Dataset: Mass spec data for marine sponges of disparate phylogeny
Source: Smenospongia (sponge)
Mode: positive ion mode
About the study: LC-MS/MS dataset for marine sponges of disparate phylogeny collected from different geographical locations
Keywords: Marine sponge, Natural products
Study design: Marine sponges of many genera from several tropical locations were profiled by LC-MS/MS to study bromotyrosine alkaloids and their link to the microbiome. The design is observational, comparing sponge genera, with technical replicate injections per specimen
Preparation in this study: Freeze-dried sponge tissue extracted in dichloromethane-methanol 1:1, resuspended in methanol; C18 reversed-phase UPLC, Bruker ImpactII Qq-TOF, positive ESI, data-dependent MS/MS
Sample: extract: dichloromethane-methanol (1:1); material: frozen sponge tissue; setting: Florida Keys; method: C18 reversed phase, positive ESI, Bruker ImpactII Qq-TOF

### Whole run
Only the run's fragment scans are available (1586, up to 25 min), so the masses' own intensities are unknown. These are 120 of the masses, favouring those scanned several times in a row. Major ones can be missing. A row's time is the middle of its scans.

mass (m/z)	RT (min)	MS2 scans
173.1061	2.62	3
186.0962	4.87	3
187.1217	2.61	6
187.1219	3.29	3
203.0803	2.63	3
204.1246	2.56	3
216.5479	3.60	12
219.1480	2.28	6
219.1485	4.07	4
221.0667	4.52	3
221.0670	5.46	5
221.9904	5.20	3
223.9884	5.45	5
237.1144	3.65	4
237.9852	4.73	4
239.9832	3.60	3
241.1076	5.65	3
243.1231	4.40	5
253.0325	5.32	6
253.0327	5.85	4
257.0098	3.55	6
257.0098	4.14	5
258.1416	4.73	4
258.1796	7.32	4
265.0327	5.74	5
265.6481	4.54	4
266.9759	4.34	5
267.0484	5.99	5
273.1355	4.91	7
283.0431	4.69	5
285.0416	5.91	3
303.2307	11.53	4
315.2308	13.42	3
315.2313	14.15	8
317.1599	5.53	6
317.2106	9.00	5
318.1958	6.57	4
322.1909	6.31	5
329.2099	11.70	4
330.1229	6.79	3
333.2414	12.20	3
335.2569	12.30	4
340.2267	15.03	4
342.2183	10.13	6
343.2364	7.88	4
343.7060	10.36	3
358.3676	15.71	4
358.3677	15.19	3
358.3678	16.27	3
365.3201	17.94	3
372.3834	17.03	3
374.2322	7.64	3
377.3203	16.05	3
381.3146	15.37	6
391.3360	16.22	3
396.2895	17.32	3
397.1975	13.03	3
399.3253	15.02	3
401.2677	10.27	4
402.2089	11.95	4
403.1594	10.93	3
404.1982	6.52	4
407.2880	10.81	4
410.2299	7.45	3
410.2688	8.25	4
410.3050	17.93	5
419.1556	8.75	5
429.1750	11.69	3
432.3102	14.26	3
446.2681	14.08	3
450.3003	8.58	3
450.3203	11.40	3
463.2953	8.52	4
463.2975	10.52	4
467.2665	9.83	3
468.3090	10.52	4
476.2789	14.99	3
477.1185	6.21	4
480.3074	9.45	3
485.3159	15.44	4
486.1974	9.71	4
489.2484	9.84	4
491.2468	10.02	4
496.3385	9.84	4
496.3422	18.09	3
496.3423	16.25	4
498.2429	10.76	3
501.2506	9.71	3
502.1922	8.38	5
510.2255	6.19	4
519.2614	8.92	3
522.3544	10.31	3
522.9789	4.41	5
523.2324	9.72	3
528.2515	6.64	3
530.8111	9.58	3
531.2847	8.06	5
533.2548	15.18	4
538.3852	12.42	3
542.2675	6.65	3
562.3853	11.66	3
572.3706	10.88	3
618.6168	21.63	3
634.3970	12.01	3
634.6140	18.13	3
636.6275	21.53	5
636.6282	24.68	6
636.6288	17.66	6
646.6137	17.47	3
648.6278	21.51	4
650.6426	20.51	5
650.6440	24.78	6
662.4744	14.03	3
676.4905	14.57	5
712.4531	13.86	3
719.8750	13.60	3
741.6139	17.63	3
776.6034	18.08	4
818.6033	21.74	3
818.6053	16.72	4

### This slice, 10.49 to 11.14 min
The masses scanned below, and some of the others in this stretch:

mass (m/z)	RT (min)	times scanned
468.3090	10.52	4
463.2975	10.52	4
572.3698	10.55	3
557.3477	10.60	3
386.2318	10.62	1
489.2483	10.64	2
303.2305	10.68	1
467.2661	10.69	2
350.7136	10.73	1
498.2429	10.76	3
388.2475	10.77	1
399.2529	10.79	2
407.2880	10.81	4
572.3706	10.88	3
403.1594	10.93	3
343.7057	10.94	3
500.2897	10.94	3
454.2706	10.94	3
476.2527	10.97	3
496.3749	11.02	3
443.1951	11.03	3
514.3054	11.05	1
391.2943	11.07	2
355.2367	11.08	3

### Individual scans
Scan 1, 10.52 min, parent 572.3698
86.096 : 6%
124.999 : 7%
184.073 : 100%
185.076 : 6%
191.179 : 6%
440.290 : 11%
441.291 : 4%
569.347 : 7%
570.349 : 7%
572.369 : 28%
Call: Likely formula C30H54NO7P ([M+H]+, ion C30H55NO7P+). Class: Glycerophospholipids.
Assigned peaks: 86.096: C5H12N+; 124.999: C2H6O4P+; 184.073: C5H15NO4P+; 440.290: C24H43NO4P+; 572.369: precursor

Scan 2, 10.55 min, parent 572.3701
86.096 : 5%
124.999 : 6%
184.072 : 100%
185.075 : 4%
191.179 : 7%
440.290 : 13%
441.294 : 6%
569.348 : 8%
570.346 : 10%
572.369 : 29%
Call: lysophosphatidylcholine; LPC 22:4; C30H54NO7P; [M+H]+. The chain is known only by its carbons and double bonds.
Assigned peaks: 86.096: C5H12N+; 124.999: C2H6O4P+; 184.072: C5H15NO4P+; 440.290: C24H43NO4P+; 572.369: precursor

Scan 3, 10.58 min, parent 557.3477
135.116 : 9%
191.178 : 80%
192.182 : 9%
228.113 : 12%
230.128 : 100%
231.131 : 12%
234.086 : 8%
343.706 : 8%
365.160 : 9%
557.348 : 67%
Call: Fragments with one fitting formula: 135.116 C10H15+.

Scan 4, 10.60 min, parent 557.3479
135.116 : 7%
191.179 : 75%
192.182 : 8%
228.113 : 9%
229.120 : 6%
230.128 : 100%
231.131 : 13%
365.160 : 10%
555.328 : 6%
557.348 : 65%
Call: Fragments with one fitting formula: 135.116 C10H15+.

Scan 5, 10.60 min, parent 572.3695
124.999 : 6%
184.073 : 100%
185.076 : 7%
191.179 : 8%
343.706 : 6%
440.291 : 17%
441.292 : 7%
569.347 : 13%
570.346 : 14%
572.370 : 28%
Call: Likely formula C30H54NO7P ([M+H]+, ion C30H55NO7P+). Class: Glycerophospholipids.
Assigned peaks: 124.999: C2H6O4P+; 184.073: C5H15NO4P+; 440.291: C24H43NO4P+; 572.370: precursor

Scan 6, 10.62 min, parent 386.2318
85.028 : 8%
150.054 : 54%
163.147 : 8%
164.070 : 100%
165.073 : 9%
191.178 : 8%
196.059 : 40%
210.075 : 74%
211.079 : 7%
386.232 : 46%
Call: Best ion formula, uncertain: C23H32NO4+.
Assigned peaks: 85.028: C4H5O2+; 150.054: C8H8NO2+; 163.147: C12H19+; 164.070: C9H10NO2+; 196.059: C9H10NO4+; 210.075: C10H12NO4+; 386.232: precursor
Candidates for C23H31NO4 [M+H]+, with the chance of each: N-(3-methoxyphenyl)-2-(4-octoxyphenoxy)acetamide, CCCCCCCCOc1ccc(OCC(=O)Nc2cccc(OC)c2)cc1: 0.13; Epicoccarine A, CCC=C(C)CC(C)CC(C)C(O)=C1C(=O)NC(Cc2ccc(O)cc2)C1=O: 0.06; not listed: 0.81

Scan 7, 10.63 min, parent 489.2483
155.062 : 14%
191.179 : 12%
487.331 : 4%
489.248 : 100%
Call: Tentatively Smenamide D, COC1=CC(=O)N(C(=O)C(C)=CC(C)CCC(=CCl)CCCN(C)C(C)=O)C1CC(C)C (C25H39ClN2O4, [M+Na]+). Class: Carboxylic acids and derivatives. Another ion of the same compound would help confirm this.
Assigned peaks: 155.062: C9H12Cl+; 489.248: precursor

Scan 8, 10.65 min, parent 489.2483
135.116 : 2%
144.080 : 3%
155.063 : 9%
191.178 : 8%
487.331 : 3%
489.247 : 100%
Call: Tentatively Smenamide D, COC1=CC(=O)N(C(=O)C(C)=CC(C)CCC(=CCl)CCCN(C)C(C)=O)C1CC(C)C (C25H39ClN2O4, [M+Na]+). Class: Carboxylic acids and derivatives. Another ion of the same compound would help confirm this.
Assigned peaks: 135.116: C10H15+; 144.080: C10H10N+; 155.063: C9H12Cl+; 489.247: precursor

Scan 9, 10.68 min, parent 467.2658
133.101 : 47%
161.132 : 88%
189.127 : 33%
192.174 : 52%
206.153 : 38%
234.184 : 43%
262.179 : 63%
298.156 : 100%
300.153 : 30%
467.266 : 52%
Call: Elutes with scan 7, and together they fit one molecule, C25H39ClN2O4, as [M+Na]+ there and [M+H]+ here. So this ion is probably C25H40ClN2O4+.
Assigned peaks: 133.101: C10H13+; 161.132: C12H17+; 189.127: C13H17O+; 192.174: C13H22N+; 206.153: C13H20NO+; 234.184: C15H24NO+; 262.179: C16H24NO2+; 298.156: C16H25ClNO2+; 467.266: precursor
Candidates for C25H39ClN2O4 [M+H]+, with the chance of each: Smenamide D, COC1=CC(=O)N(C(=O)C(C)=CC(C)CCC(=CCl)CCCN(C)C(C)=O)C1CC(C)C: 0.28; not listed: 0.72

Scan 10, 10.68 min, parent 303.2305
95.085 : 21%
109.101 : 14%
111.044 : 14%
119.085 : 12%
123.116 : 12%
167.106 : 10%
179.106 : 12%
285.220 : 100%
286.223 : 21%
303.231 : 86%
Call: Ion formula C20H31O2+; adduct and structure open.
Assigned peaks: 95.085: C7H11+; 109.101: C8H13+; 111.044: C6H7O2+; 119.085: C9H11+; 123.116: C9H15+; 167.106: C10H15O2+; 179.106: C11H15O2+; 285.220: C20H29O+; 303.231: precursor

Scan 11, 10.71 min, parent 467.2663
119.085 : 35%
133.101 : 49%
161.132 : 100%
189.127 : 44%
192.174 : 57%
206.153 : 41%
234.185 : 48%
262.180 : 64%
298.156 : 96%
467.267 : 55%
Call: Comes out with scan 7, and together they fit one molecule, C25H39ClN2O4, as [M+Na]+ there and [M+H]+ here. So this ion is probably C25H40ClN2O4+.
Assigned peaks: 119.085: C9H11+; 133.101: C10H13+; 161.132: C12H17+; 189.127: C13H17O+; 192.174: C13H22N+; 206.153: C13H20NO+; 234.185: C15H24NO+; 262.180: C16H24NO2+; 298.156: C16H25ClNO2+; 467.267: precursor
Candidates for C25H39ClN2O4 [M+H]+, with the chance of each: Smenamide D, COC1=CC(=O)N(C(=O)C(C)=CC(C)CCC(=CCl)CCCN(C)C(C)=O)C1CC(C)C: 0.28; not listed: 0.72

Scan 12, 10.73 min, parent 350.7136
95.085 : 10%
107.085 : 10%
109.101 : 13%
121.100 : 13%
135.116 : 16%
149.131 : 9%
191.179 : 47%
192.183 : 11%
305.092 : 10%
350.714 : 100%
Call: Fragments with one fitting formula: 149.131 C11H17+, 135.116 C10H15+, 121.100 C9H13+, 109.101 C8H13+, 107.085 C8H11+, 95.085 C7H11+.

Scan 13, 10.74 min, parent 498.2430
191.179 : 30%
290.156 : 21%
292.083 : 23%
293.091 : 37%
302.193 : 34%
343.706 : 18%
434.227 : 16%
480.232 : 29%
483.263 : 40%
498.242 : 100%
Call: Mass differences fit H2O to 480.232, CH2O2 + H2O to 434.227.

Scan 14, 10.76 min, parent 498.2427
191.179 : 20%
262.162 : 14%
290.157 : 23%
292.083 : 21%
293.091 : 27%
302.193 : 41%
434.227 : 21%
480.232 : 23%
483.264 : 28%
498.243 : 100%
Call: Mass differences fit H2O to 480.232, CH2O2 + H2O to 434.227.

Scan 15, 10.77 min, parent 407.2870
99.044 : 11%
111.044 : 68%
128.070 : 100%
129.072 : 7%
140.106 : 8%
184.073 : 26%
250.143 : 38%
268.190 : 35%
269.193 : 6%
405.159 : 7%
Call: [M+H]+ of C23H38N2O4, probably Ypaoamide B, COC(=CC(=O)N1C(=O)C=CC1CC(C)C)CCNC(=O)CCCCC(C)(C)C. Class: Carboxylic acids and derivatives.
Assigned peaks: 99.044: C5H7O2+; 111.044: C6H7O2+; 128.070: C6H10NO2+; 140.106: C8H14NO+; 250.143: C14H20NO3+; 268.190: C15H26NO3+
Candidates for C23H38N2O4 [M+H]+, with the chance of each: Ypaoamide B, COC(=CC(=O)N1C(=O)C=CC1CC(C)C)CCNC(=O)CCCCC(C)(C)C: 0.74; not listed: 0.26

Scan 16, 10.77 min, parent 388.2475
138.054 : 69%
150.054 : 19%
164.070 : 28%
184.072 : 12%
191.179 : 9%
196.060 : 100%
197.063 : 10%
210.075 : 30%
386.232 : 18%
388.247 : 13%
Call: Likely formula C23H33NO4 ([M+H]+, ion C23H34NO4+).
Assigned peaks: 138.054: C7H8NO2+; 150.054: C8H8NO2+; 164.070: C9H10NO2+; 196.060: C9H10NO4+; 210.075: C10H12NO4+; 388.247: precursor

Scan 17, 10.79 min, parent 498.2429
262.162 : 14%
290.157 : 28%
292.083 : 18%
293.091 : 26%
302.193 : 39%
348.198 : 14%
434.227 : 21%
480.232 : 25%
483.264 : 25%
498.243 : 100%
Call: Mass differences fit H2O to 480.232, CH2O2 + H2O to 434.227.

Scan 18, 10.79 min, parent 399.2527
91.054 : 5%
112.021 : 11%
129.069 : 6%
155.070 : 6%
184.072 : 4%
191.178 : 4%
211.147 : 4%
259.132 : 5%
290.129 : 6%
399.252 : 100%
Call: Fragments with one fitting formula: 155.070 C8H11O3+, 129.069 C10H9+, 91.054 C7H7+. Commonly read as 91.054 (benzyl or tropylium), though other structures fit.

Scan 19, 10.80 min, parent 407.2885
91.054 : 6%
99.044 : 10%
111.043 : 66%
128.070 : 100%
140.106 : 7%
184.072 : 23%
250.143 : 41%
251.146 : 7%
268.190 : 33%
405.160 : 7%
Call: [M+H]+ of C23H38N2O4, probably Ypaoamide B, COC(=CC(=O)N1C(=O)C=CC1CC(C)C)CCNC(=O)CCCCC(C)(C)C. Class: Carboxylic acids and derivatives.
Assigned peaks: 91.054: C7H7+; 99.044: C5H7O2+; 111.043: C6H7O2+; 128.070: C6H10NO2+; 140.106: C8H14NO+; 250.143: C14H20NO3+; 268.190: C15H26NO3+
Candidates for C23H38N2O4 [M+H]+, with the chance of each: Ypaoamide B, COC(=CC(=O)N1C(=O)C=CC1CC(C)C)CCNC(=O)CCCCC(C)(C)C: 0.74; not listed: 0.26

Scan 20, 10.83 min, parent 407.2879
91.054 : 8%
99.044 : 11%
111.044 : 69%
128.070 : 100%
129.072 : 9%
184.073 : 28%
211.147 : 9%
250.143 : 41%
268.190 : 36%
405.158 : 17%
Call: [M+H]+ of C23H38N2O4, probably Ypaoamide B, COC(=CC(=O)N1C(=O)C=CC1CC(C)C)CCNC(=O)CCCCC(C)(C)C. Class: Carboxylic acids and derivatives.
Assigned peaks: 91.054: C7H7+; 99.044: C5H7O2+; 111.044: C6H7O2+; 128.070: C6H10NO2+; 211.147: C16H19+; 250.143: C14H20NO3+; 268.190: C15H26NO3+
Candidates for C23H38N2O4 [M+H]+, with the chance of each: Ypaoamide B, COC(=CC(=O)N1C(=O)C=CC1CC(C)C)CCNC(=O)CCCCC(C)(C)C: 0.73; not listed: 0.27

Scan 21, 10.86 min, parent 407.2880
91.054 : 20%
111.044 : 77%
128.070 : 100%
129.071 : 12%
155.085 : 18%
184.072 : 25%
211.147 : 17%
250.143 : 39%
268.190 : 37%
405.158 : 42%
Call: Tentatively Ypaoamide B, COC(=CC(=O)N1C(=O)C=CC1CC(C)C)CCNC(=O)CCCCC(C)(C)C (C23H38N2O4, [M+H]+). Class: Carboxylic acids and derivatives.
Assigned peaks: 91.054: C7H7+; 111.044: C6H7O2+; 128.070: C6H10NO2+; 155.085: C12H11+; 211.147: C16H19+; 250.143: C14H20NO3+; 268.190: C15H26NO3+
Candidates for C23H38N2O4 [M+H]+, with the chance of each: Ypaoamide B, COC(=CC(=O)N1C(=O)C=CC1CC(C)C)CCNC(=O)CCCCC(C)(C)C: 0.59; not listed: 0.41

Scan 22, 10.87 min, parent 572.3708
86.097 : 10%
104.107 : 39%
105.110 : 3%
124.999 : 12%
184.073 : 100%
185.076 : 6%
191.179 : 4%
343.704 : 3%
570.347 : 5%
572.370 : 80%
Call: LPC 22:4, C30H54NO7P, [M+H]+; lysophosphatidylcholine by its class-specific fragments. Double-bond position and branching are not determined.
Assigned peaks: 86.097: C5H12N+; 104.107: C5H14NO+; 124.999: C2H6O4P+; 184.073: C5H15NO4P+; 572.370: precursor

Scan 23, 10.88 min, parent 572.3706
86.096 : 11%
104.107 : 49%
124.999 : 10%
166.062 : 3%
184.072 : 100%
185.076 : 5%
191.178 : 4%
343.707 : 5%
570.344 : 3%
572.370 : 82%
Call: LPC 22:4, C30H54NO7P, [M+H]+; lysophosphatidylcholine by its class-specific fragments.
Assigned peaks: 86.096: C5H12N+; 104.107: C5H14NO+; 124.999: C2H6O4P+; 184.072: C5H15NO4P+; 572.370: precursor

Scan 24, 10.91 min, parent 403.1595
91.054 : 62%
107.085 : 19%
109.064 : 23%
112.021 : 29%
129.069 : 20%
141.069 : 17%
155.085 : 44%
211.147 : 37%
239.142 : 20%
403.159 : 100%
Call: Tentatively Isoconulothiazole B, CC(=CC(C)CCC(=CCl)Cc1ccccc1)C(=O)NC(C)c1nccs1 (C22H27ClN2OS, [M+H]+).
Assigned peaks: 91.054: C7H7+; 107.085: C8H11+; 109.064: C7H9O+; 112.021: C5H6NS+; 129.069: C10H9+; 141.069: C11H9+; 155.085: C12H11+; 211.147: C16H19+; 239.142: C17H19O+; 403.159: precursor
Candidates for C22H27ClN2OS [M+H]+, with the chance of each: Isoconulothiazole B, CC(=CC(C)CCC(=CCl)Cc1ccccc1)C(=O)NC(C)c1nccs1: 0.60; not listed: 0.40

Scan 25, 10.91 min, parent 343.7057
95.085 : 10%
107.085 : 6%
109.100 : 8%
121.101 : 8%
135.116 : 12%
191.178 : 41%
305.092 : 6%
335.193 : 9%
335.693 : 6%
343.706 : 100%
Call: Fragments with one fitting formula: 135.116 C10H15+, 121.101 C9H13+, 109.100 C8H13+, 107.085 C8H11+, 95.085 C7H11+.

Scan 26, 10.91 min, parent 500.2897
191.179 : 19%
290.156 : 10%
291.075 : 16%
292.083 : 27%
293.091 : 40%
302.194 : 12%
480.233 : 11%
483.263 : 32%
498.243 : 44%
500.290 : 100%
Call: Mass differences fit NH3 to 483.263.

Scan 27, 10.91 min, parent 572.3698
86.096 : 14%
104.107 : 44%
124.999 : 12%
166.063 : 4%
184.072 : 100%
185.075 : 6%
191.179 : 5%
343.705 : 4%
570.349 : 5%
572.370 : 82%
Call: Level 3: LPC 22:4 | C30H54NO7P | [M+H]+.
Assigned peaks: 86.096: C5H12N+; 104.107: C5H14NO+; 124.999: C2H6O4P+; 184.072: C5H15NO4P+; 572.370: precursor

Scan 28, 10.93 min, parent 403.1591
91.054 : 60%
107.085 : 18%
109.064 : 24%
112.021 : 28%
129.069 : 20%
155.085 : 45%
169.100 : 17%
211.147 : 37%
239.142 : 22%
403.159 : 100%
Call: Tentatively Isoconulothiazole B, CC(=CC(C)CCC(=CCl)Cc1ccccc1)C(=O)NC(C)c1nccs1 (C22H27ClN2OS, [M+H]+).
Assigned peaks: 91.054: C7H7+; 107.085: C8H11+; 109.064: C7H9O+; 112.021: C5H6NS+; 129.069: C10H9+; 155.085: C12H11+; 169.100: C13H13+; 211.147: C16H19+; 239.142: C17H19O+; 403.159: precursor
Candidates for C22H27ClN2OS [M+H]+, with the chance of each: Isoconulothiazole B, CC(=CC(C)CCC(=CCl)Cc1ccccc1)C(=O)NC(C)c1nccs1: 0.60; not listed: 0.40

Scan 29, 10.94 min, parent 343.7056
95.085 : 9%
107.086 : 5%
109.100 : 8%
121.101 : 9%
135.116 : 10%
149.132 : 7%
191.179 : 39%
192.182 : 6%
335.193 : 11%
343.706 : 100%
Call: Fragments with one fitting formula: 135.116 C10H15+, 121.101 C9H13+, 109.100 C8H13+, 107.086 C8H11+, 95.085 C7H11+.

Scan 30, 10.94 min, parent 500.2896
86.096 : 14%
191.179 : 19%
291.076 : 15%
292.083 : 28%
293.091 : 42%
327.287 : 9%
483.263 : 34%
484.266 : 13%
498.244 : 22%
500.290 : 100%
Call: Ranked ion formulas (unconfirmed): C26H43N3NaO3S+, score 0.12. Mass differences fit NH3 to 483.263. Fragments with one fitting formula: 86.096 C5H12N+. Commonly read as 86.096 (leucine or isoleucine immonium), though other structures fit.

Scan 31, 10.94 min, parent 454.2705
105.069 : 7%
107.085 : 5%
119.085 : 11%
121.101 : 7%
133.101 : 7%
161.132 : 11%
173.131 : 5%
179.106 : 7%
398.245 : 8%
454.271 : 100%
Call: Ranked ion formulas (unconfirmed): C24H41NO5P+, score 0.59; C26H36N3O4+, score 0.14. Top candidate: [M+H]+ of C24H40NO5P. If C24H41NO5P+: peaks explained: 398.245 C21H37NO4P+, 179.106 C11H15O2+, 173.131 C13H17+, 161.132 C12H17+, 133.101 C10H13+, 121.101 C9H13+, 119.085 C9H11+, 107.085 C8H11+, 105.069 C8H9+.

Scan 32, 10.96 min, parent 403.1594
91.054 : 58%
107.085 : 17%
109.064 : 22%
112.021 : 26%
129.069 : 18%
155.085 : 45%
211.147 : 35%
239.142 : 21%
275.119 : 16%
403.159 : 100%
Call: Tentatively Isoconulothiazole B, CC(=CC(C)CCC(=CCl)Cc1ccccc1)C(=O)NC(C)c1nccs1 (C22H27ClN2OS, [M+H]+).
Assigned peaks: 91.054: C7H7+; 107.085: C8H11+; 109.064: C7H9O+; 112.021: C5H6NS+; 129.069: C10H9+; 155.085: C12H11+; 211.147: C16H19+; 239.142: C17H19O+; 275.119: C17H20ClO+; 403.159: precursor
Candidates for C22H27ClN2OS [M+H]+, with the chance of each: Isoconulothiazole B, CC(=CC(C)CCC(=CCl)Cc1ccccc1)C(=O)NC(C)c1nccs1: 0.60; not listed: 0.40

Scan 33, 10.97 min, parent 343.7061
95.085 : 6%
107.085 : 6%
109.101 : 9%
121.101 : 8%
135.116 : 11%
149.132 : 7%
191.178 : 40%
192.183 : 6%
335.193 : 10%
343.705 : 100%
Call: Fragments with one fitting formula: 135.116 C10H15+, 121.101 C9H13+, 109.101 C8H13+, 107.085 C8H11+, 95.085 C7H11+.

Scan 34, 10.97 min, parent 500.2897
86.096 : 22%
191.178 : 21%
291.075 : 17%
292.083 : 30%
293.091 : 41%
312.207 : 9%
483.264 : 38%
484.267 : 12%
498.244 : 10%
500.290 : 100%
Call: Ranked ion formulas (unconfirmed): C31H38N3O3+, score 0.73. If C31H38N3O3+: assigned ions: 483.264 C31H35N2O3+, 293.091 C17H13N2O3+, 291.075 C17H11N2O3+, 86.096 C5H12N+. Mass differences fit NH3 to 483.264.

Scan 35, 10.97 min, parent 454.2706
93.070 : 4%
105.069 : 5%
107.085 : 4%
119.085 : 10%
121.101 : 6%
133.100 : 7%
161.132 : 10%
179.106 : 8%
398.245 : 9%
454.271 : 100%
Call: Ranked ion formulas (unconfirmed): C24H41NO5P+, score 0.59; C26H36N3O4+, score 0.12. Top candidate: [M+H]+ of C24H40NO5P. If C24H41NO5P+: fragments: 398.245 C21H37NO4P+, 179.106 C11H15O2+, 161.132 C12H17+, 133.100 C10H13+, 121.101 C9H13+, 119.085 C9H11+, 107.085 C8H11+, 105.069 C8H9+, 93.070 C7H9+.

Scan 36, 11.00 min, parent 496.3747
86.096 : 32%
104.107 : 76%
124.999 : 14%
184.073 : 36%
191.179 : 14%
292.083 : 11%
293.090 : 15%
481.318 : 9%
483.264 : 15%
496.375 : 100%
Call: Tentatively the lipid LPC O-17:0 (C25H54NO6P, [M+H]+).
Assigned peaks: 86.096: C5H12N+; 104.107: C5H14NO+; 124.999: C2H6O4P+; 184.073: C5H15NO4P+; 496.375: precursor

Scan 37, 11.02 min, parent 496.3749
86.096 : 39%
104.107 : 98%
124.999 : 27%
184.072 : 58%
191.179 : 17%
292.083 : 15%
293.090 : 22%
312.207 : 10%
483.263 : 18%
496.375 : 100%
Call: Tentatively the lipid LPC O-17:0 (C25H54NO6P, [M+H]+).
Assigned peaks: 86.096: C5H12N+; 104.107: C5H14NO+; 124.999: C2H6O4P+; 184.072: C5H15NO4P+; 496.375: precursor

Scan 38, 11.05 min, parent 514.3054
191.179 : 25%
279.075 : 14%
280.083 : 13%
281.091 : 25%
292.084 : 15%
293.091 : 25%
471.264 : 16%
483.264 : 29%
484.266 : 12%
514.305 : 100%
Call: Ranked ion formulas (unconfirmed): C32H40N3O3+, score 0.16. Mass differences fit CH5N to 483.264.

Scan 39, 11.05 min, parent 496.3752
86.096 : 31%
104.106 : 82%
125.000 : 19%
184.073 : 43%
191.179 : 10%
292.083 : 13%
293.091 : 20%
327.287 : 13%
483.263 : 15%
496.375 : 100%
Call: Tentatively the lipid LPC O-17:0 (C25H54NO6P, [M+H]+).
Assigned peaks: 86.096: C5H12N+; 104.106: C5H14NO+; 125.000: C2H6O4P+; 184.073: C5H15NO4P+; 327.287: C20H39O3+; 496.375: precursor

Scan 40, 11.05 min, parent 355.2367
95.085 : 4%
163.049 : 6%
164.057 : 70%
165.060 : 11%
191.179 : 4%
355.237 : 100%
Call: Ranked ion formulas (unconfirmed): C22H31N2O2+, score 0.47. Fragments with one fitting formula: 95.085 C7H11+.

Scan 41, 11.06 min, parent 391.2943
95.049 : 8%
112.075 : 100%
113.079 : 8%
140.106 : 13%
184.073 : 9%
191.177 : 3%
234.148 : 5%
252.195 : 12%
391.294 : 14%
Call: Best ion formula, uncertain: C23H39N2O3+.
Assigned peaks: 95.049: C6H7O+; 112.075: C6H10NO+; 140.106: C8H14NO+; 234.148: C14H20NO2+; 252.195: C15H26NO2+; 391.294: precursor

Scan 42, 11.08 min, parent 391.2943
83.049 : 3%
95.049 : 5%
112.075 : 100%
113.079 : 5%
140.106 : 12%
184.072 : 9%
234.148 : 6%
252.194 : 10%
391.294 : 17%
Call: Best ion formula, uncertain: C23H39N2O3+.
Assigned peaks: 95.049: C6H7O+; 112.075: C6H10NO+; 140.106: C8H14NO+; 234.148: C14H20NO2+; 252.194: C15H26NO2+; 391.294: precursor

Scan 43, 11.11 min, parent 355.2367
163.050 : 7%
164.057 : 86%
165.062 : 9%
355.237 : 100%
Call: Ranked ion formulas (unconfirmed): C22H31N2O2+, score 0.60. Top candidate: [M+H]+ of C22H30N2O2.

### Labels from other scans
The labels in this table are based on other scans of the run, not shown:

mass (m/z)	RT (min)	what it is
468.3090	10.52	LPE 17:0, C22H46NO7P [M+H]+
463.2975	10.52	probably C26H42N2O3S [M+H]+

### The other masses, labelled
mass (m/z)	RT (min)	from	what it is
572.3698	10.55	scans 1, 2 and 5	LPC 22:4, C30H54NO7P [M+H]+
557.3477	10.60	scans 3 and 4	unlabelled
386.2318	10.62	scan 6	tentatively C23H32NO4+
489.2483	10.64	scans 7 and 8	tentatively Smenamide D, C25H39ClN2O4 [M+Na]+
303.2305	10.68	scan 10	C20H31O2+
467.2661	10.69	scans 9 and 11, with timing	probably [M+H]+ of the molecule that gives 489.2483 (tentatively Smenamide D)
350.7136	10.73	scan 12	unlabelled
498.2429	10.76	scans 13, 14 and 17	unlabelled
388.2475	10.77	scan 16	probably C23H33NO4 [M+H]+
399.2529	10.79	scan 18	unlabelled
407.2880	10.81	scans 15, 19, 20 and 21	likely Ypaoamide B, C23H38N2O4 [M+H]+
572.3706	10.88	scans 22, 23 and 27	LPC 22:4, C30H54NO7P [M+H]+
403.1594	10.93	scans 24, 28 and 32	tentatively Isoconulothiazole B, C22H27ClN2OS [M+H]+
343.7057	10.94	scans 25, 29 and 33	unlabelled
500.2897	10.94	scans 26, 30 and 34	unlabelled
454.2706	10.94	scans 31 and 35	unlabelled
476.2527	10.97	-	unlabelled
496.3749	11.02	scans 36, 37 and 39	tentatively LPC O-17:0, C25H54NO6P [M+H]+
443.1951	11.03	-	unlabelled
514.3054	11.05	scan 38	unlabelled
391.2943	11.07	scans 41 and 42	tentatively C23H39N2O3+
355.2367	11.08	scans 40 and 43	unlabelled

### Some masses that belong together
- At 10.64 min, 2 masses probably come from one molecule, tentatively Smenamide D (C25H39ClN2O4): 489.2483 [M+Na]+ and 467.2661 [M+H]+.